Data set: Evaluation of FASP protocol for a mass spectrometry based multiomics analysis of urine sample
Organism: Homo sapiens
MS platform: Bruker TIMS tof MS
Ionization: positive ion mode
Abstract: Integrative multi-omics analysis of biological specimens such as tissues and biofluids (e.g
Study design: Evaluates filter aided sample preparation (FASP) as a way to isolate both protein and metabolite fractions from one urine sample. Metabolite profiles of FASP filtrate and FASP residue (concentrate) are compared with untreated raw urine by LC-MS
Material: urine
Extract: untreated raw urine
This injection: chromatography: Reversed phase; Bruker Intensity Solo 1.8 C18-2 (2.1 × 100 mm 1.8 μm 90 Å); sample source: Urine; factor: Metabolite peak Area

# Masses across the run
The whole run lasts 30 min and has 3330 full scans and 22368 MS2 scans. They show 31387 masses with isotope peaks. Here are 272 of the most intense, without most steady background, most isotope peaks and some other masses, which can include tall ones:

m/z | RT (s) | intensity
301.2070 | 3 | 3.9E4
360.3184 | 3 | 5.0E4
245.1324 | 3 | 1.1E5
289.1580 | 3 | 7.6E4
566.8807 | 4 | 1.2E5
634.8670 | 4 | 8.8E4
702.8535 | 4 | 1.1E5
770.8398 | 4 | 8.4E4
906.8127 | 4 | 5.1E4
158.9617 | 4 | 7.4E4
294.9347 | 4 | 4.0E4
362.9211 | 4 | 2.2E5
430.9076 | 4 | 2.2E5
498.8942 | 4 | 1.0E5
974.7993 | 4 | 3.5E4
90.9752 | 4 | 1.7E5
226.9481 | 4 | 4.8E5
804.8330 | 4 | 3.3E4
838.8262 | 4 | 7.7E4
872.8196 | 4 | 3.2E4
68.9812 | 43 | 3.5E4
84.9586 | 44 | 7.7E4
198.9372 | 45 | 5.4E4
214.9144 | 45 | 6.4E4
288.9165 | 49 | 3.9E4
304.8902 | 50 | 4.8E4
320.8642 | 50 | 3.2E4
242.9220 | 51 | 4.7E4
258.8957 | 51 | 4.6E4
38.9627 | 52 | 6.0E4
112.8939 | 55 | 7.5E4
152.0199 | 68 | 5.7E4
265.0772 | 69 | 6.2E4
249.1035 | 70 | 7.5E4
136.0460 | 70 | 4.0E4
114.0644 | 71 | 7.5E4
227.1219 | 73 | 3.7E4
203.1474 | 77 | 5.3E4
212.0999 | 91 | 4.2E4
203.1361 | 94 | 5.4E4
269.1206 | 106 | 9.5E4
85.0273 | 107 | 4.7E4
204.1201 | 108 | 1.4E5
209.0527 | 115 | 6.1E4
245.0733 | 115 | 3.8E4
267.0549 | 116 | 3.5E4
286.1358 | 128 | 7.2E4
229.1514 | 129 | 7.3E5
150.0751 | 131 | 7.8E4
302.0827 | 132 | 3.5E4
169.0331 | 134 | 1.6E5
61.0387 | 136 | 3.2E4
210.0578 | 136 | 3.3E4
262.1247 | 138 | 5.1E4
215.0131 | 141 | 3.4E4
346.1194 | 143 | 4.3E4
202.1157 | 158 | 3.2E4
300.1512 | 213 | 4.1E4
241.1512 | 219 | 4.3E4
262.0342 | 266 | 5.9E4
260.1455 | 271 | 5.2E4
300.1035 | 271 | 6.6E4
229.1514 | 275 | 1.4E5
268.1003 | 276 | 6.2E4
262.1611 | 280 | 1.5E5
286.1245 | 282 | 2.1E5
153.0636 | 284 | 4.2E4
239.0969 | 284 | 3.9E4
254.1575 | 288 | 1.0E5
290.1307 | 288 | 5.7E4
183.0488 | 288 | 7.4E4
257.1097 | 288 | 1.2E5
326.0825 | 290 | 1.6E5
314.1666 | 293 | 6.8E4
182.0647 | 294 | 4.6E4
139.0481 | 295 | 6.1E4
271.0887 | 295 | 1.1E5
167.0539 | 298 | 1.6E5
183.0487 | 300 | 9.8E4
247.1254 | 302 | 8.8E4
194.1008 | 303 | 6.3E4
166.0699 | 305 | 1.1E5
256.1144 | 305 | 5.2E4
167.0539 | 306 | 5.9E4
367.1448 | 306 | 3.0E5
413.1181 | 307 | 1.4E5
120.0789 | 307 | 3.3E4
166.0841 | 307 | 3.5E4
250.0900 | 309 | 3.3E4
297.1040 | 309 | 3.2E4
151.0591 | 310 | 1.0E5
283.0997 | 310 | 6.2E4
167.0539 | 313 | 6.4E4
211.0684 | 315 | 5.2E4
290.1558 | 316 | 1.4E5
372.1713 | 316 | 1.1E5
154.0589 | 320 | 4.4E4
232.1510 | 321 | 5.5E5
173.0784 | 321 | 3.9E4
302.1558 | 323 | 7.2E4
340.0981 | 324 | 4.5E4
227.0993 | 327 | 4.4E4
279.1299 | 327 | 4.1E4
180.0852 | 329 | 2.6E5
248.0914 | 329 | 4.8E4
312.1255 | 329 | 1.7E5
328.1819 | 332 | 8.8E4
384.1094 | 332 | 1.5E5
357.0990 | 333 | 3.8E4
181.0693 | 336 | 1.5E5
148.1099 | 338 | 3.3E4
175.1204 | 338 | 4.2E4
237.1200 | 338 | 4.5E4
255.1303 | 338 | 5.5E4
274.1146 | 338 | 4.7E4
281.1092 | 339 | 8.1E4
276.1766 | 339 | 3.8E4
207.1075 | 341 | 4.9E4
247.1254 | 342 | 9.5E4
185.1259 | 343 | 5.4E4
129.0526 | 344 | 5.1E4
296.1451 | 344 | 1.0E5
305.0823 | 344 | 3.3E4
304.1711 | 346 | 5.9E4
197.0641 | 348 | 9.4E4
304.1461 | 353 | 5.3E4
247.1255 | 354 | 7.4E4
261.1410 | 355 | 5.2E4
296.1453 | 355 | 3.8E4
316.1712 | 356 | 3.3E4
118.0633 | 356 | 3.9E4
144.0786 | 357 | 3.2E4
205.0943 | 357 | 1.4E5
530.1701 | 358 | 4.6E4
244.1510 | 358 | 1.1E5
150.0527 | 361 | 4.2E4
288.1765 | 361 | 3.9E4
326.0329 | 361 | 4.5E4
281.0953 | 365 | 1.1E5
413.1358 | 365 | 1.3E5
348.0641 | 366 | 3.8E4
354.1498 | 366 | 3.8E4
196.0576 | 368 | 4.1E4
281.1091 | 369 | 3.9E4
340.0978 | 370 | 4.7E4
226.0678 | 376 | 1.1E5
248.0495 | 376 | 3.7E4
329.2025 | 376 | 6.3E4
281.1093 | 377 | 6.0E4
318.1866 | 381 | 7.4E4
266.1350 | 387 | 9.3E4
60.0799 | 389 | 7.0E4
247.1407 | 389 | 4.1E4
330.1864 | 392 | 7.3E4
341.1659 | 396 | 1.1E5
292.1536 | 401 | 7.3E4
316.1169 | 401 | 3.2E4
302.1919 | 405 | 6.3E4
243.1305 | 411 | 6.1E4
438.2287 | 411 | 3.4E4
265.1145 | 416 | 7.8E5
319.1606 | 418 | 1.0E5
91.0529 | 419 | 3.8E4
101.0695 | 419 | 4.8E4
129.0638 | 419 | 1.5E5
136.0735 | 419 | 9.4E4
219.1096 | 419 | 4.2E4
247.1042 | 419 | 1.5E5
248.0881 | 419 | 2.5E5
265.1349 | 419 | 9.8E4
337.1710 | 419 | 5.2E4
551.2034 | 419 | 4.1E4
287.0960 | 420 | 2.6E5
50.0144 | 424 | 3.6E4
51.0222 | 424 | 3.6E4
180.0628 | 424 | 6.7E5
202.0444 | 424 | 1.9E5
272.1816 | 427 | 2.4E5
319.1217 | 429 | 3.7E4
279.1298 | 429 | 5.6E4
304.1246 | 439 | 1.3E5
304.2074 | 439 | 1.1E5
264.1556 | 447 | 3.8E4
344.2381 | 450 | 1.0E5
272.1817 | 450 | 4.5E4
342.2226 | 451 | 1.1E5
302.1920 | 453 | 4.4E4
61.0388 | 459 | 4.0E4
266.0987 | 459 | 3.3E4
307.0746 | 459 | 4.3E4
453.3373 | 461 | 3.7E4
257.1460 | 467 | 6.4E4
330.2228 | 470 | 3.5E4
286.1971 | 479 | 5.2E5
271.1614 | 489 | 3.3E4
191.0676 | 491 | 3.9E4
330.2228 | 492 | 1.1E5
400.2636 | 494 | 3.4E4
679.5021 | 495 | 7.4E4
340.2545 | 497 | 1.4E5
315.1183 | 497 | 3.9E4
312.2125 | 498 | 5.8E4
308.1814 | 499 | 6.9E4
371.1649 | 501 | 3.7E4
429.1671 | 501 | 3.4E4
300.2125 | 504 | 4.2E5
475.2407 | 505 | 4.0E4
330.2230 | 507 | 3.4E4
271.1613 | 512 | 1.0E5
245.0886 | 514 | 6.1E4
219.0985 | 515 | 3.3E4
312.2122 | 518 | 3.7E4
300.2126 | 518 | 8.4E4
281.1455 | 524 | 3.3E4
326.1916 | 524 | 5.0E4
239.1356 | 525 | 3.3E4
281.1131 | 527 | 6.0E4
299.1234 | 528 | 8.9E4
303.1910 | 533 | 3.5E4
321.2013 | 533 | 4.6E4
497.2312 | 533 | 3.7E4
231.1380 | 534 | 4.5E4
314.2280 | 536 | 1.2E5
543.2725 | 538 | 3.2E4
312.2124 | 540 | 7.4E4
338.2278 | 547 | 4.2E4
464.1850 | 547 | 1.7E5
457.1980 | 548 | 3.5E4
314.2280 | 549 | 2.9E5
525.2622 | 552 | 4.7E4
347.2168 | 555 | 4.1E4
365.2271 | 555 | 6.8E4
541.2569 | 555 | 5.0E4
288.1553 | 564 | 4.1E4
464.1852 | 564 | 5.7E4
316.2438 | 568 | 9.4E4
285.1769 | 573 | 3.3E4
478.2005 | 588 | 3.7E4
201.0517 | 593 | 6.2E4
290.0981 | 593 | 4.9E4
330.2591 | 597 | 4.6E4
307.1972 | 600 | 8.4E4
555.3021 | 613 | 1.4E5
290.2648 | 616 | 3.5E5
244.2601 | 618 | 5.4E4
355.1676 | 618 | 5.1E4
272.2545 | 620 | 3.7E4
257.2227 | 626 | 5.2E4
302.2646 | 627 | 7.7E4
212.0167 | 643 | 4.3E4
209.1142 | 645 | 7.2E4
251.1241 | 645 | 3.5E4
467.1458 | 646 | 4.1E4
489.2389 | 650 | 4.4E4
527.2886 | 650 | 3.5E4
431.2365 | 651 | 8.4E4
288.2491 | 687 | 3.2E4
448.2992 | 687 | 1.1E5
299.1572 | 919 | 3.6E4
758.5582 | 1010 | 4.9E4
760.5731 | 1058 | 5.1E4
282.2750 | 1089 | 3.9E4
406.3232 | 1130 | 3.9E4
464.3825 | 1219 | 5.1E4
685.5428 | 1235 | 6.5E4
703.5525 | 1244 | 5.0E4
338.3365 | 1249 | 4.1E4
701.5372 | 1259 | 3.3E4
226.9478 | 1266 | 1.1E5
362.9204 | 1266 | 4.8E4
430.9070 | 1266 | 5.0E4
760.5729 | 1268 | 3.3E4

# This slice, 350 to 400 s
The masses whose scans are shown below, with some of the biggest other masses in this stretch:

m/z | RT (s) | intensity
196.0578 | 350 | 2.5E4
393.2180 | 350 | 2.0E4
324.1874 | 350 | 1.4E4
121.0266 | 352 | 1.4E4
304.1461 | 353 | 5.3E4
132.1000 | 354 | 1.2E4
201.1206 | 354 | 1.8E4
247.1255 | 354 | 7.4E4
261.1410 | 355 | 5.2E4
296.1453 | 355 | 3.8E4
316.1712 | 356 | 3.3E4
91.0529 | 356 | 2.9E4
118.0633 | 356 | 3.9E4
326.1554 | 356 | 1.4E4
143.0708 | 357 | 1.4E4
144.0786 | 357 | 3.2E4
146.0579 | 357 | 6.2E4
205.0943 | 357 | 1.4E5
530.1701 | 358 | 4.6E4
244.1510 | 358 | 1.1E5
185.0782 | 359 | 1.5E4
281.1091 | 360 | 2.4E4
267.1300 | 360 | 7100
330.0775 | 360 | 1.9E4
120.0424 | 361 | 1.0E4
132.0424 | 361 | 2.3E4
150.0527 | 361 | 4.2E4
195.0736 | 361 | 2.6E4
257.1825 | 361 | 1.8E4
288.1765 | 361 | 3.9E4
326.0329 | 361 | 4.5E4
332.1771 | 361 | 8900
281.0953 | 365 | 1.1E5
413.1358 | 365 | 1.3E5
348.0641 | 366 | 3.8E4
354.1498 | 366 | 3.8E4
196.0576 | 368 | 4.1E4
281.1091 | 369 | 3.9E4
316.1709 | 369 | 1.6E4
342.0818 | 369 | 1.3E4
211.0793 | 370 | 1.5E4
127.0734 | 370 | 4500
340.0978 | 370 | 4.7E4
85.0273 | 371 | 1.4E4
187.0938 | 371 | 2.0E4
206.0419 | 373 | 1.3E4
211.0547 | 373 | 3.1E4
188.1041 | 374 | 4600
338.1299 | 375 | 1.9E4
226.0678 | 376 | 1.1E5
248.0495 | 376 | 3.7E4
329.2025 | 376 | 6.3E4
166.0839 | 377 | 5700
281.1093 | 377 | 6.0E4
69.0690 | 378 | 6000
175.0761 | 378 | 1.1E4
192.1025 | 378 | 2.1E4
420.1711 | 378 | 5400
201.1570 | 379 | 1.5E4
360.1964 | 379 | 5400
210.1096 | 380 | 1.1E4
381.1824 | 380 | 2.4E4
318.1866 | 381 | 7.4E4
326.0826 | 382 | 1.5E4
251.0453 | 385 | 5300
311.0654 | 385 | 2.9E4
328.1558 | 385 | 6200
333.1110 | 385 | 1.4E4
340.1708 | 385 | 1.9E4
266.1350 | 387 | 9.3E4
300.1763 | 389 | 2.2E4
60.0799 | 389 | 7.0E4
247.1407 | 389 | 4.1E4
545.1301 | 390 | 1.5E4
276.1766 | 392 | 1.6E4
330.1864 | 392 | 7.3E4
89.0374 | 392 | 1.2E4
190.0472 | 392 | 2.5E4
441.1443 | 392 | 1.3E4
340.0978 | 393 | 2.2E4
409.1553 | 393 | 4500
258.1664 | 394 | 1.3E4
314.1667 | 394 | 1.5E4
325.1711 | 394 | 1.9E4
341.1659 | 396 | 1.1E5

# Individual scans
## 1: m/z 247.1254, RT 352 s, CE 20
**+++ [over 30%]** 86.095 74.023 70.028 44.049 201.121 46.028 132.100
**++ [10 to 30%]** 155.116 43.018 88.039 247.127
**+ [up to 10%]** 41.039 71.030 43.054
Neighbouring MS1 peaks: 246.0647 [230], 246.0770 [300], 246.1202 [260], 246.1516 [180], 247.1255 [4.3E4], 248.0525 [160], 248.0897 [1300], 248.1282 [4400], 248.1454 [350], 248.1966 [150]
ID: Ion C10H19N2O5+, likely [M+H]+ of C10H18N2O5; structure open. Confidence 0.98.
Candidates for C10H18N2O5 [M+H]+, with the chance of each:
beta-Aspartylleucine, CC(C)CC(NC(=O)CC(N)C(=O)O)C(=O)O (35%)
none of these (65%)
Fragment ions:
41.039 = C3H5+
43.018 = C2H3O+
43.054 = C3H7+
44.049 = C2H6N+
46.028 = CH4NO+
70.028 = C3H4NO+
74.023 = C2H4NO2+
86.095 = C5H12N+
88.039 = C3H6NO2+
132.100 = C6H14NO2+
155.116 = C8H15N2O+ loss of C2H4O4
201.121 = C9H17N2O3+ loss of CH2O2
247.127 = C10H19N2O5+ precursor

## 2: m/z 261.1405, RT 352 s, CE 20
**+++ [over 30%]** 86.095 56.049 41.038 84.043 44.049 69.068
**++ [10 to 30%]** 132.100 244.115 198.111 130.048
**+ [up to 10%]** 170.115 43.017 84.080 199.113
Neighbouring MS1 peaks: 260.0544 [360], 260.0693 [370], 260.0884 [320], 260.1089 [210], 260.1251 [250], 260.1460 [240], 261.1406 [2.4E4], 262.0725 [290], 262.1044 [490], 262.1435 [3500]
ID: [M+H]+ of C11H20N2O5; probably gamma-Glutamylleucine, CC(C)CC(NC(=O)CCC(N)C(=O)O)C(=O)O or a near isomer. Confidence 0.77. Class: Carboxylic acids and derivatives. A better scan would help confirm this.
Candidates for C11H20N2O5 [M+H]+, with the chance of each:
gamma-Glutamylleucine, CC(C)CC(NC(=O)CCC(N)C(=O)O)C(=O)O (39%)
gamma-Glu-Ile, CCC(C)C(NC(=O)CCC(N)C(=O)O)C(=O)O (4%)
CC(C)CC(NC(CCC(N)=O)C(=O)O)C(=O)O (3%)
none of these (54%)
Fragment ions:
41.038 = C3H5+
43.017 = C2H3O+
44.049 = C2H6N+
56.049 = C3H6N+
69.068 = C5H9+
84.043 = C4H6NO+
84.080 = C5H10N+
86.095 = C5H12N+
130.048 = C5H8NO3+
132.100 = C6H14NO2+
170.115 = C9H16NO2+ loss of C2H5NO3
198.111 = C10H16NO3+ loss of CH5NO2
244.115 = C11H18NO5+ loss of NH3

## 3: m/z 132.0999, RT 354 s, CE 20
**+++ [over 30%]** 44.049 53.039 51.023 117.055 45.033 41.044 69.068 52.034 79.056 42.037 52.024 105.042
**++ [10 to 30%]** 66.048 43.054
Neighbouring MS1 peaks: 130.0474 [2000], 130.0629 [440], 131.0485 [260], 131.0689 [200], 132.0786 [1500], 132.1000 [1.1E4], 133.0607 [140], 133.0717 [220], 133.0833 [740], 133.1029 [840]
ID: Elutes with scan 2, whose fragments include this mass, so it may be a piece broken off in the ion source. From this scan alone: Ion formula probably C6H14NO2+. Confidence 0.79.
Candidates for C6H13NO2 [M+H]+, with the chance of each:
Aminocaproic acid, NCCCCCC(=O)O (21%)
none of these (79%)
Fragment ions:
43.054 = C3H7+ loss of C3H7NO2
44.049 = C2H6N+ loss of C4H8O2
45.033 = C2H5O+ loss of C4H9NO
51.023 = C4H3+
53.039 = C4H5+

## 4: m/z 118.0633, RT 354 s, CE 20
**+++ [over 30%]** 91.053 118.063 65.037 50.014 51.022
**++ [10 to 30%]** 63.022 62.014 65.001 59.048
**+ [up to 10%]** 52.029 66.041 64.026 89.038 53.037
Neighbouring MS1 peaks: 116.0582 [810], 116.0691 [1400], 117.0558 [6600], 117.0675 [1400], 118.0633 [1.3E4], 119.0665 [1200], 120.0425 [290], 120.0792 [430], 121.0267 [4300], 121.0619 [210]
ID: Tentative: INDOLE (C8H7N, [M+H]+), c1ccc2[nH]ccc2c1, or a close isomer. Compound class: Organoheterocyclic compounds / Indoles and derivatives.
Fragment ions:
51.022 = C4H3+ loss of C4H5N
63.022 = C5H3+ loss of C3H5N
65.037 = C5H5+ loss of C3H3N
89.038 = C7H5+ loss of CH3N
91.053 = C7H7+ loss of HCN
118.063 = C8H8N+ precursor

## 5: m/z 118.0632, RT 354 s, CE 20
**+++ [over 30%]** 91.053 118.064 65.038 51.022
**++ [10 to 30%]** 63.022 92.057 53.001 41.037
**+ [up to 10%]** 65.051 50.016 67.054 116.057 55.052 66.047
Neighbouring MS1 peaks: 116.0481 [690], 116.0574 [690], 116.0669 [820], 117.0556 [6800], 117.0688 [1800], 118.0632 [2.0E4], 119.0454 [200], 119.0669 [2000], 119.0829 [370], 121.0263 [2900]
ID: Ion formula C8H8N+; adduct and structure open. Confidence 1.00.
Fragment ions:
41.037 = C3H5+ loss of C5H3N
51.022 = C4H3+ loss of C4H5N
63.022 = C5H3+ loss of C3H5N
65.038 = C5H5+ loss of C3H3N
91.053 = C7H7+ loss of HCN

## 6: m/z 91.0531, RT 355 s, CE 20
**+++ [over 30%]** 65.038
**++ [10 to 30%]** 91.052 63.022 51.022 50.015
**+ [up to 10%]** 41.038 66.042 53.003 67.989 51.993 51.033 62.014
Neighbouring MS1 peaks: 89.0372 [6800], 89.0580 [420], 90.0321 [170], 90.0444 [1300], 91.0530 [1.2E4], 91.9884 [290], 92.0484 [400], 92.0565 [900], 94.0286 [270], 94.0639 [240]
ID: Comes out with scan 4, which has this ion among its fragments, so it may be a piece broken off in the ion source. Without that clue: Ion formula C7H7+; adduct and structure open. Confidence 0.99.
Fragment ions:
41.038 = C3H5+ loss of C4H2
51.022 = C4H3+ loss of C3H4
63.022 = C5H3+ loss of C2H4
65.038 = C5H5+ loss of C2H2
91.052 = C7H7+ precursor

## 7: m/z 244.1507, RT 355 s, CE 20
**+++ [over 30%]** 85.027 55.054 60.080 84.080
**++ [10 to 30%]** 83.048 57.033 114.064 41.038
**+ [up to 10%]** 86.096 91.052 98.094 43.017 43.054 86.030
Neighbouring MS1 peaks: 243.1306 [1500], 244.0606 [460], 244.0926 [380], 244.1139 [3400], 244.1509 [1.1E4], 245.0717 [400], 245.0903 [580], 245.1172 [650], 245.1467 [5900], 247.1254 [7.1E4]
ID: Ion formula C12H22NO4+; adduct and structure open. Confidence 1.00. Class: Fatty Acyls.
Fragment ions:
41.038 = C3H5+
43.017 = C2H3O+
43.054 = C3H7+
55.054 = C4H7+
57.033 = C3H5O+
60.080 = C3H10N+
83.048 = C5H7O+
84.080 = C5H10N+
85.027 = C4H5O2+
86.096 = C5H12N+
98.094 = C6H12N+

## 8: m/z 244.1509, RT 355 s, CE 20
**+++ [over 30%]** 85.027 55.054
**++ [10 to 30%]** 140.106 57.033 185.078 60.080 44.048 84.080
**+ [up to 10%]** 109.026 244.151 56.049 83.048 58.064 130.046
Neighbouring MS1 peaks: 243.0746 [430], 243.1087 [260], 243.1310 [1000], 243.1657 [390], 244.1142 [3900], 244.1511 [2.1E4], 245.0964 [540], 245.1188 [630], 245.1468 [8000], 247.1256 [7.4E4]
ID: Ion formula C12H22NO4+; adduct and structure open. Confidence 1.00. Class: Fatty Acyls.
Fragment ions:
44.048 = C2H6N+
55.054 = C4H7+
56.049 = C3H6N+
57.033 = C3H5O+
58.064 = C3H8N+
60.080 = C3H10N+
83.048 = C5H7O+
84.080 = C5H10N+
85.027 = C4H5O2+
109.026 = C6H5O2+
140.106 = C8H14NO+
244.151 = C12H22NO4+ precursor

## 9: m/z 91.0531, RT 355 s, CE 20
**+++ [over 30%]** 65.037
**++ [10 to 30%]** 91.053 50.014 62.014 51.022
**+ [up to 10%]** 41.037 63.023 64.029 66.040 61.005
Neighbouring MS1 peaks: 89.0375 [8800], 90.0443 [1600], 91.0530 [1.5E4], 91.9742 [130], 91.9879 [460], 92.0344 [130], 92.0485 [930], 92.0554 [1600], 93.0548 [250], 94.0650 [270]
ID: Appears at about the same time as scan 4, whose fragments include this mass, so it may be a piece broken off in the ion source. From this scan alone: Ion formula probably C7H7+. May be an in-source fragment. Confidence 0.86.
Fragment ions:
41.037 = C3H5+ loss of C4H2
51.022 = C4H3+ loss of C3H4
63.023 = C5H3+ loss of C2H4
65.037 = C5H5+ loss of C2H2
91.053 = C7H7+ precursor

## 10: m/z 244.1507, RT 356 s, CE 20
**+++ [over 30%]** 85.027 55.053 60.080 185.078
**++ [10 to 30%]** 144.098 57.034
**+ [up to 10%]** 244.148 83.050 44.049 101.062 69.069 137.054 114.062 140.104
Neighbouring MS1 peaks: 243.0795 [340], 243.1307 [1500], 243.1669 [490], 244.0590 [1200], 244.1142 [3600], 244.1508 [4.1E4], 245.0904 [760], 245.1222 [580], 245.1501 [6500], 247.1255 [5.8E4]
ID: Ion formula C12H22NO4+; adduct and structure open. Confidence 0.99. Class: Fatty Acyls.
Fragment ions:
44.049 = C2H6N+
55.053 = C4H7+
57.034 = C3H5O+
60.080 = C3H10N+
69.069 = C5H9+
83.050 = C5H7O+
85.027 = C4H5O2+
185.078 = C9H13O4+ loss of C3H9N

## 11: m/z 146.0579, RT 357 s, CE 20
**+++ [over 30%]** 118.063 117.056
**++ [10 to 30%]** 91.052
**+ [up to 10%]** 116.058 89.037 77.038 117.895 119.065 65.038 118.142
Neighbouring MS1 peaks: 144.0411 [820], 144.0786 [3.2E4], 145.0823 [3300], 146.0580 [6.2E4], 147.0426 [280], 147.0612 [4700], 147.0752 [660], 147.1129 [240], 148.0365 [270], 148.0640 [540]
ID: Ion formula C9H8NO+; adduct and structure open. May be an in-source fragment. Confidence 1.00.
Fragment ions:
77.038 = C6H5+ loss of C3H3NO
89.037 = C7H5+ loss of C2H3NO
91.052 = C7H7+ loss of C2HNO
118.063 = C8H8N+ loss of CO

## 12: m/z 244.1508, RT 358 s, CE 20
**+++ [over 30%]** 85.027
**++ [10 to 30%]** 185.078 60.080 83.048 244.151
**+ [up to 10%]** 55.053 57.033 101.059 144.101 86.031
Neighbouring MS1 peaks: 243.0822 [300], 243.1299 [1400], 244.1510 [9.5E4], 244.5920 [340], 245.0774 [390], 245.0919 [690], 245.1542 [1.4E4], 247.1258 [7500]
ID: Ion formula C12H22NO4+; adduct and structure open. Confidence 0.99. Class: Fatty Acyls.
Fragment ions:
55.053 = C4H7+
57.033 = C3H5O+
60.080 = C3H10N+
83.048 = C5H7O+
85.027 = C4H5O2+
101.059 = C5H9O2+
185.078 = C9H13O4+ loss of C3H9N
244.151 = C12H22NO4+ precursor

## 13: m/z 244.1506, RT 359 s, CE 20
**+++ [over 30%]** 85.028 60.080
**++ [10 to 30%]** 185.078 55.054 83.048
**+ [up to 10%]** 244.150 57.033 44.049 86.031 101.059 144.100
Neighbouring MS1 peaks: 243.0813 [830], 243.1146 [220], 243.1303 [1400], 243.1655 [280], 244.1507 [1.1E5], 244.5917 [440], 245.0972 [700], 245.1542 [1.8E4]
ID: Ion formula C12H22NO4+; adduct and structure open. Confidence 0.99. Class: Fatty Acyls.
Fragment ions:
55.054 = C4H7+
57.033 = C3H5O+
60.080 = C3H10N+
83.048 = C5H7O+
85.028 = C4H5O2+
185.078 = C9H13O4+ loss of C3H9N
244.150 = C12H22NO4+ precursor

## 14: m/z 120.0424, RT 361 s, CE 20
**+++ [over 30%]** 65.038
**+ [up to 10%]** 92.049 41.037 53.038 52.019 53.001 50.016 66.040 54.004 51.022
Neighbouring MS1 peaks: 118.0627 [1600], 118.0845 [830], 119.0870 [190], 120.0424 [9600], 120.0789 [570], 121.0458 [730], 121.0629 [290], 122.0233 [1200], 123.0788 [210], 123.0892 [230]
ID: Ion formula C7H6NO+; adduct and structure open. Confidence 0.98.
Fragment ions:
52.019 = C3H2N+ loss of C4H4O
53.001 = C3HO+ loss of C4H5N
53.038 = C4H5+ loss of C3HNO
65.038 = C5H5+ loss of C2HNO
92.049 = C6H6N+ loss of CO

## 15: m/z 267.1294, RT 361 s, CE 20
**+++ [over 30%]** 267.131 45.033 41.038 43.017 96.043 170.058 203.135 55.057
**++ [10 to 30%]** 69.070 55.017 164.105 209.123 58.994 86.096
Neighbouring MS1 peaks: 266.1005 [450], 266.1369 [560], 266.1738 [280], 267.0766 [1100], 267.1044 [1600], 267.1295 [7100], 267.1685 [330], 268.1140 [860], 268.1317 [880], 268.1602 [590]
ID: By mass alone: 86.096 C5H12N+, 69.070 C5H9+, 55.017 C3H3O+, 45.033 C2H5O+, 43.017 C2H3O+, 41.038 C3H5+. Often a marker: 86.096 (leucine or isoleucine immonium); isomers are possible. Formula: undetermined. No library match.

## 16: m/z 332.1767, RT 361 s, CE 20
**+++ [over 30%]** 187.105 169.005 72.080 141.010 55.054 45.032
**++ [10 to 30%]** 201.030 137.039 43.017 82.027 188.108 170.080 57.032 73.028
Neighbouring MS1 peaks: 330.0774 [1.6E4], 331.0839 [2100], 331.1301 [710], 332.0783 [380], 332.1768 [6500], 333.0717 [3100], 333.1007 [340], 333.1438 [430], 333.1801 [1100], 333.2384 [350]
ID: Ion C14H26N3O6+, likely [M+H]+ of C14H25N3O6; structure open. Confidence 0.89.
Fragment ions:
43.017 = C2H3O+
45.032 = C2H5O+
55.054 = C4H7+
57.032 = C3H5O+
72.080 = C4H10N+
73.028 = C3H5O2+
82.027 = C4H4NO+
170.080 = C8H12NO3+
187.105 = C8H15N2O3+

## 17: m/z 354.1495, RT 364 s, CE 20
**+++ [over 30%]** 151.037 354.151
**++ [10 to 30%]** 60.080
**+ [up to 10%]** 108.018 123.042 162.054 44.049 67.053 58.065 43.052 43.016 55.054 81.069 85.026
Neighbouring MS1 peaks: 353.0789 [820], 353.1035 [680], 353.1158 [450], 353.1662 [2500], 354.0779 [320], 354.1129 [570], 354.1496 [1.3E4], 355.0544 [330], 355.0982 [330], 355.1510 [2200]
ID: Ion formula C17H24NO7+; adduct and structure open. Confidence 0.96.
Fragment ions:
43.016 = C2H3O+
43.052 = C3H7+
44.049 = C2H6N+
58.065 = C3H8N+
60.080 = C3H10N+
67.053 = C5H7+
123.042 = C7H7O2+
151.037 = C8H7O3+
162.054 = C9H8NO2+
354.151 = C17H24NO7+ precursor

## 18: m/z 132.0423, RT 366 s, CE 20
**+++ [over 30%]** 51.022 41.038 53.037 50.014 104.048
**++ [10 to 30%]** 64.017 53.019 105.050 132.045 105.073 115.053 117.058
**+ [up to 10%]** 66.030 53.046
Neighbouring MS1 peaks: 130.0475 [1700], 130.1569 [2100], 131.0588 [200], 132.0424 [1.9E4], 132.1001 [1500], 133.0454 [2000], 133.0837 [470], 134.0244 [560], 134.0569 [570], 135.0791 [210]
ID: Ion formula C8H6NO+; adduct and structure open. A better scan would help confirm this. Confidence 0.97.
Fragment ions:
51.022 = C4H3+ loss of C4H3NO
64.017 = C4H2N+ loss of C4H4O
104.048 = C7H6N+ loss of CO
132.045 = C8H6NO+ precursor

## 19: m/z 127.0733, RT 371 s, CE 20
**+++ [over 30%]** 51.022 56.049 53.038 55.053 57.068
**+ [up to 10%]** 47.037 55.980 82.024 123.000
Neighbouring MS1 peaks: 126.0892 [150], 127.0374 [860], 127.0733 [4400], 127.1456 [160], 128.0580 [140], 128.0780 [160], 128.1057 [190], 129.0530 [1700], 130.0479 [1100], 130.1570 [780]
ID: By mass alone: 57.068 C4H9+, 56.049 C3H6N+, 55.053 C4H7+. Formula: undetermined. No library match.

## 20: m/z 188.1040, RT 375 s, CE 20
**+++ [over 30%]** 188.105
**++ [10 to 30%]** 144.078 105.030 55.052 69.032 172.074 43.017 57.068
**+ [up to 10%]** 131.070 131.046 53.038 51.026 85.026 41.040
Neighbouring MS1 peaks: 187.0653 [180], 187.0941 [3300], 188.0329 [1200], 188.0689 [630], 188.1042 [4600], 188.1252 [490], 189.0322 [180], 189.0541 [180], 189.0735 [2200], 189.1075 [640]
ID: Ion formula probably C12H14NO+. May be an in-source fragment.

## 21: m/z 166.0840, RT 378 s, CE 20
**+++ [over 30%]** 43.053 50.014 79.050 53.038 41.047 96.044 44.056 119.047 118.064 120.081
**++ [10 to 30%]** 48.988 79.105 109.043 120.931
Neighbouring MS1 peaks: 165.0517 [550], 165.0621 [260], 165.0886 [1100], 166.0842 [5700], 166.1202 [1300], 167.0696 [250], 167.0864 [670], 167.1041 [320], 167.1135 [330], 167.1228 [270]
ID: Ion formula probably C9H12NO2+. A better scan would help confirm this. Confidence 0.85.
Candidates for C9H11NO2 [M+H]+, with the chance of each:
O=C1CC2C(C=CC23CC3)N1O (9%)
C#CC1(OC(N)=O)CC=CCC1 (in silico) (3%)
none of these (88%)
Fragment ions:
43.053 = C3H7+
53.038 = C4H5+
96.044 = C5H6NO+ loss of C4H6O
118.064 = C8H8N+ loss of CH4O2
119.047 = C8H7O+ loss of CH5NO
120.081 = C8H10N+ loss of CH2O2

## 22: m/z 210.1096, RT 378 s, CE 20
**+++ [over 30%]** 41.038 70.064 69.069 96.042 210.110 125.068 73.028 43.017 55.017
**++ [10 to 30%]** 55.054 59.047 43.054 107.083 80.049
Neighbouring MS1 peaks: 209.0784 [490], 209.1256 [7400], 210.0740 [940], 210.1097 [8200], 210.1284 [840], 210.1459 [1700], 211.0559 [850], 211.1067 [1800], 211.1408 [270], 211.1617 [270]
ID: Ion formula C11H16NO3+; adduct and structure open. A better scan would help confirm this. Confidence 0.94.
Fragment ions:
41.038 = C3H5+
43.017 = C2H3O+
43.054 = C3H7+
55.017 = C3H3O+
55.054 = C4H7+
59.047 = C3H7O+
69.069 = C5H9+
70.064 = C4H8N+
73.028 = C3H5O2+
80.049 = C5H6N+
96.042 = C5H6NO+
107.083 = C8H11+
210.110 = C11H16NO3+ precursor

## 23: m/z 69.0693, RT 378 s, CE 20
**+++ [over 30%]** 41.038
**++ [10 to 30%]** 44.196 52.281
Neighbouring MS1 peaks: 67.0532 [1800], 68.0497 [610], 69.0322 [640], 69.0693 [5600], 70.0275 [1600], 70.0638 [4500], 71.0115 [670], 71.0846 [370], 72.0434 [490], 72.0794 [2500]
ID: Ion formula C5H9+; adduct and structure open. Another ion of the same compound would help confirm this. Confidence 0.97.
Fragment ions:
41.038 = C3H5+ loss of C2H4

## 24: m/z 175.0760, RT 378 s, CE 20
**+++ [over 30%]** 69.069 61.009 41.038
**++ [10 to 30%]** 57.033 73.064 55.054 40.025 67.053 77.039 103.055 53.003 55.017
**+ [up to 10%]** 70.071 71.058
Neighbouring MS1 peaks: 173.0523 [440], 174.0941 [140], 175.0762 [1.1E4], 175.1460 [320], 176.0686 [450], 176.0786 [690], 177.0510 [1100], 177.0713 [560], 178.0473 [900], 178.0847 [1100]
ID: Ion formula probably C8H15O2S+. Another ion of the same compound would help confirm this. Confidence 0.82.
Fragment ions:
41.038 = C3H5+
53.003 = C3HO+
55.017 = C3H3O+
55.054 = C4H7+
57.033 = C3H5O+
61.009 = C2H5S+
67.053 = C5H7+
69.069 = C5H9+
73.064 = C4H9O+
77.039 = C6H5+
103.055 = C8H7+

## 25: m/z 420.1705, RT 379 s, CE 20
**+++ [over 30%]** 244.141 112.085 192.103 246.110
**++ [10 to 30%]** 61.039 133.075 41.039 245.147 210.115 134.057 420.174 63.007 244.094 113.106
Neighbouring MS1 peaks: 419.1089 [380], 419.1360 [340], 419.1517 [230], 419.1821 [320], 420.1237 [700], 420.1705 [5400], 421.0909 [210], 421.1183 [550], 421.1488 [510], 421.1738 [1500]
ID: Neutral losses: C6H8O6 to 244.141. By mass alone: 113.106 C6H13N2+, 41.039 C3H5+. Candidate ion formulas, none certain: C21H24F2N3O4+, score 0.18. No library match.

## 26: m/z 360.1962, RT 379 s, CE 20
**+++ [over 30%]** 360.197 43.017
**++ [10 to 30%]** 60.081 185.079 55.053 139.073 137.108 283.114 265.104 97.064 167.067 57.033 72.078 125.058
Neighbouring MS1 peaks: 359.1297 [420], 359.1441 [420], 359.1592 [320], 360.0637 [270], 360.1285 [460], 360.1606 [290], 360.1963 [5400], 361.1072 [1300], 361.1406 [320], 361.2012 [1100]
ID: Ion formula probably C17H30NO7+. A better scan would help confirm this. Confidence 0.74.
Fragment ions:
43.017 = C2H3O+
55.053 = C4H7+
57.033 = C3H5O+
60.081 = C3H10N+
97.064 = C6H9O+
125.058 = C7H9O2+
185.079 = C9H13O4+
265.104 = C14H17O5+
283.114 = C14H19O6+
360.197 = C17H30NO7+ precursor

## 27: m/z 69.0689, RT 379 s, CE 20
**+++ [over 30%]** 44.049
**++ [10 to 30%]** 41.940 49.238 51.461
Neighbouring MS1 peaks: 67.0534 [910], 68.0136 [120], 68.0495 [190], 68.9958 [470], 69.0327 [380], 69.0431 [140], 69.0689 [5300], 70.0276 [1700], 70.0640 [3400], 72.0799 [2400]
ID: Comes out with scan 24, whose fragments include this mass, so it may be a piece formed before the scan. From this scan alone: Ion formula probably C5H9+. Another ion of the same compound would help confirm this. Much of the strong signal is not assigned to this ion.

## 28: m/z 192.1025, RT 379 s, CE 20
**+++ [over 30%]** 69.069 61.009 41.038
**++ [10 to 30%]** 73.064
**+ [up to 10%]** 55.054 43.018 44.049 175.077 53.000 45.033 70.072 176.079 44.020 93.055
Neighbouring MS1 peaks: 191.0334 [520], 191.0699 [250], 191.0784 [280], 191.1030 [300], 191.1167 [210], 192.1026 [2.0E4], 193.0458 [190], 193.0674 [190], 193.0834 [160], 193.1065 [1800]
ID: Ion formula probably C8H18NO2S+. Confidence 0.85.
Fragment ions:
41.038 = C3H5+
43.018 = C2H3O+
44.049 = C2H6N+
45.033 = C2H5O+
53.000 = C3HO+
55.054 = C4H7+
61.009 = C2H5S+
69.069 = C5H9+
73.064 = C4H9O+
175.077 = C8H15O2S+ loss of NH3

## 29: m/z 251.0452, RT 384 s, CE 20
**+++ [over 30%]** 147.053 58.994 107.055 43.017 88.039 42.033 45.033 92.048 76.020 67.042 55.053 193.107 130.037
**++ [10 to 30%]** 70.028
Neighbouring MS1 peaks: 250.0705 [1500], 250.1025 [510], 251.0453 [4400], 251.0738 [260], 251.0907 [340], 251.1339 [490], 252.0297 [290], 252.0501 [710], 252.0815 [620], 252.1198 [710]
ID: By mass alone: 88.039 C3H6NO2+, 70.028 C3H4NO+, 55.053 C4H7+, 45.033 C2H5O+, 43.017 C2H3O+, 42.033 C2H4N+. Formula: undetermined. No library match.

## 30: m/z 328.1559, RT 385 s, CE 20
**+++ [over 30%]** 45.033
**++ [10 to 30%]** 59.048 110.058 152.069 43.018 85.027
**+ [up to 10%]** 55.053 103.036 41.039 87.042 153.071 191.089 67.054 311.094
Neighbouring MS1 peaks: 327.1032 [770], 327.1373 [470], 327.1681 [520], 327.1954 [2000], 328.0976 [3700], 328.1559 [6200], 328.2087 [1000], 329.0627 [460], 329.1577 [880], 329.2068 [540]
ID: Candidate ion formulas, none certain: C16H26NO4S+, score 0.67; C12H26NO9+, score 0.14. The first would be C16H25NO4S as [M+H]+. If C16H26NO4S+: assigned ions: 191.089 C12H15S+, 152.069 C8H10NO2+, 110.058 C6H8NO+, 87.042 C4H7O2+, 85.027 C4H5O2+, 67.054 C5H7+, 59.048 C3H7O+, 55.053 C4H7+, 45.033 C2H5O+, 43.018 C2H3O+, 41.039 C3H5+. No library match.

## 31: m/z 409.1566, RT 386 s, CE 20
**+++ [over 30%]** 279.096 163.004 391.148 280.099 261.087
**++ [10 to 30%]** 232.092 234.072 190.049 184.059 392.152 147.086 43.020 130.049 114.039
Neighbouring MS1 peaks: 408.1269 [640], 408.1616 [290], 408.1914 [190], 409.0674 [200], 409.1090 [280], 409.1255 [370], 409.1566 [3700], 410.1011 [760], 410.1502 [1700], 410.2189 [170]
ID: Neutral losses: H2O to 391.148. Candidate ion formulas, none certain: C19H25N2O8+, score 0.43. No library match.

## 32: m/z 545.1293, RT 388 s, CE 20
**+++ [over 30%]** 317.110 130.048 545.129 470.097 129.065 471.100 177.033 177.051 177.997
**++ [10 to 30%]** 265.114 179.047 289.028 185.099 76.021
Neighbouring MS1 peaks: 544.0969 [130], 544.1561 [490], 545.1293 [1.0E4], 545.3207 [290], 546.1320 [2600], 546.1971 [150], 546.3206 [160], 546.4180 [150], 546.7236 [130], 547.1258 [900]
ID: Neutral losses: C2H5NO2 to 470.097. Formula: undetermined. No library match.

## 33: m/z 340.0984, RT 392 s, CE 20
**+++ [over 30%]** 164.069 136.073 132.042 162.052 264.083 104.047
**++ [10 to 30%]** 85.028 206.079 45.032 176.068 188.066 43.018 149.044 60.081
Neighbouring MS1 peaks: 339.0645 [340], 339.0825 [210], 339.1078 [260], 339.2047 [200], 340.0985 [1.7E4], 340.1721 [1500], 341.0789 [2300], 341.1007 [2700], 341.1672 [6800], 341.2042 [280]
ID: Neutral losses: C6H8O6 to 164.069. Candidate ion formulas, none certain: C15H18NO8+, score 0.78. The first would be C15H17NO8 as [M+H]+. If C15H18NO8+: peaks explained: 206.079 C11H12NO3+, 176.068 C10H10NO2+, 164.069 C9H10NO2+, 149.044 C5H9O5+, 136.073 C8H10NO+, 132.042 C8H6NO+, 85.028 C4H5O2+, 60.081 C3H10N+, 45.032 C2H5O+, 43.018 C2H3O+. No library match.

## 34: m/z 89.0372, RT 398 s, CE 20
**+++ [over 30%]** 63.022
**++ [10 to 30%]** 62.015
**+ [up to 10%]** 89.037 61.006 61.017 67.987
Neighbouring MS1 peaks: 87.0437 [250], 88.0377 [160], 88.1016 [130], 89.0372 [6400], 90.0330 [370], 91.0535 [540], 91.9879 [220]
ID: Ion formula probably C7H5+. Confidence 0.66.
Fragment ions:
63.022 = C5H3+ loss of C2H2
89.037 = C7H5+ precursor

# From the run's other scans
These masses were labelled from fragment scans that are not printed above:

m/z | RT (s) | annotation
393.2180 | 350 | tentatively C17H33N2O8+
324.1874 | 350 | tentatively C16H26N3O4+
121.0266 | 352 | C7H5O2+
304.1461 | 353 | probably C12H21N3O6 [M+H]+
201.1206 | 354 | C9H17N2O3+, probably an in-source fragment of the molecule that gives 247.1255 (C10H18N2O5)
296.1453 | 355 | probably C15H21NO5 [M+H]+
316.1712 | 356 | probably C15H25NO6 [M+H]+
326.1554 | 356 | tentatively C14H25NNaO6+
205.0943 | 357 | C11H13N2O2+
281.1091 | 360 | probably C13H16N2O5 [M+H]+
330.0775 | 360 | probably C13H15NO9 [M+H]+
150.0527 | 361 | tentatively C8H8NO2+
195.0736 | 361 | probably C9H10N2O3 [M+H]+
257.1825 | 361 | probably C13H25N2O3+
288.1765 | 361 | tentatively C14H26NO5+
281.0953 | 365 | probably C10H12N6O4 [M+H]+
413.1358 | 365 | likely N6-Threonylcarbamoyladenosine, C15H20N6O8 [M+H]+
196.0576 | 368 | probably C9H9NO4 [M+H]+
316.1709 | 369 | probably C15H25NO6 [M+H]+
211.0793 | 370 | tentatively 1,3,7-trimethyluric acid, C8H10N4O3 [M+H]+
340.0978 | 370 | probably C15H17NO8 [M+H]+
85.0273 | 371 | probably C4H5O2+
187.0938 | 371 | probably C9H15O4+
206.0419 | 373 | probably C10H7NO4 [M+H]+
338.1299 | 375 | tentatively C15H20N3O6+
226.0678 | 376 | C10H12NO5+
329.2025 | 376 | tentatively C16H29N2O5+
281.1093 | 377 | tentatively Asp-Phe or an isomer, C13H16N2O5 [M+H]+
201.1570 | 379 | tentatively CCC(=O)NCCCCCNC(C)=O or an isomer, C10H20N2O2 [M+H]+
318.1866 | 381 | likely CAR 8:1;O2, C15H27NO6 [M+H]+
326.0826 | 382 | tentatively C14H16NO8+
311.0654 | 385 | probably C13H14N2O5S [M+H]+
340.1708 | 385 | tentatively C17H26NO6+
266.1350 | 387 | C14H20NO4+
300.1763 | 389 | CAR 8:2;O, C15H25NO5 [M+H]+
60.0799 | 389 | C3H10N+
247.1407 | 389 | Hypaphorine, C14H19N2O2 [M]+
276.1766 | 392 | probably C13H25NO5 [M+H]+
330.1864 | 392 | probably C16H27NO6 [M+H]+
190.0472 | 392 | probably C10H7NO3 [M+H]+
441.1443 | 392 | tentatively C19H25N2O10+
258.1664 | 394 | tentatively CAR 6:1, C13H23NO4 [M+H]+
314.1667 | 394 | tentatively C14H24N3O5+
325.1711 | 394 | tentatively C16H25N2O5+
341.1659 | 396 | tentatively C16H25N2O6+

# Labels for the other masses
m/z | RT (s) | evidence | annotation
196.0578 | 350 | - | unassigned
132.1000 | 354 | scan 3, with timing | C6H14NO2+, probably an in-source fragment of the molecule that gives 261.1410 (likely gamma-Glutamylleucine or an isomer)
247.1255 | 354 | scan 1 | probably C10H18N2O5 [M+H]+
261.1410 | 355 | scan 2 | likely gamma-Glutamylleucine or an isomer, C11H20N2O5 [M+H]+
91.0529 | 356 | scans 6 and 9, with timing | C7H7+, probably an in-source fragment of the molecule that gives 118.0633 (tentatively INDOLE or an isomer)
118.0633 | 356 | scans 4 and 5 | tentatively INDOLE or an isomer, C8H7N [M+H]+
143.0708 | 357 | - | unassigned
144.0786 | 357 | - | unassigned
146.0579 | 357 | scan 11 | C9H8NO+
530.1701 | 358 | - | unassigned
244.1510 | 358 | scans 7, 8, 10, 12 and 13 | C12H22NO4+
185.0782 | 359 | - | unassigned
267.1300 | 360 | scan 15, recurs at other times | unassigned (perhaps background, or a peak's tail)
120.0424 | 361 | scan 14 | C7H6NO+
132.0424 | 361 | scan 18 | probably C8H6NO+
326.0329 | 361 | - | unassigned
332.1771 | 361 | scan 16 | probably C14H25N3O6 [M+H]+
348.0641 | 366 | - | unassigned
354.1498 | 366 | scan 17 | C17H24NO7+
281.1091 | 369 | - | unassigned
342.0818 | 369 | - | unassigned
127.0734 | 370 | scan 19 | unassigned
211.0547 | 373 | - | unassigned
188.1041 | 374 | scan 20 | tentatively C12H14NO+
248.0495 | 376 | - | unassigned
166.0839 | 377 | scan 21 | tentatively C9H12NO2+
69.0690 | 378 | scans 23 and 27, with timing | C5H9+, probably an in-source fragment of the molecule that gives 192.1025 (tentatively C8H18NO2S+)
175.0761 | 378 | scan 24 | tentatively C8H15O2S+
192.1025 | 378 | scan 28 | tentatively C8H18NO2S+
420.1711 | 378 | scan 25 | unassigned
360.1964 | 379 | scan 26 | tentatively C17H30NO7+
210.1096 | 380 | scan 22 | probably C11H16NO3+
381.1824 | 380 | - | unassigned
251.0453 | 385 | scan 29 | unassigned
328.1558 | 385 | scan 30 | unassigned
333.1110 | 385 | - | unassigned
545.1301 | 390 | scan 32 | unassigned
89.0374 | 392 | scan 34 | tentatively C7H5+
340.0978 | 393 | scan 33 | unassigned
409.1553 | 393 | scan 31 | unassigned

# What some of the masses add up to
- At 354 s, 2 masses probably come from one molecule, C10H18N2O5: 247.1255 [M+H]+ and 201.1206 fragment.
- At 355 s, 2 masses probably come from one molecule, likely gamma-Glutamylleucine or an isomer (C11H20N2O5): 261.1410 [M+H]+ and 132.1000 fragment.
- At 356 s, 2 masses probably come from one molecule, tentatively INDOLE or an isomer (C8H7N): 118.0633 [M+H]+ and 91.0529 fragment.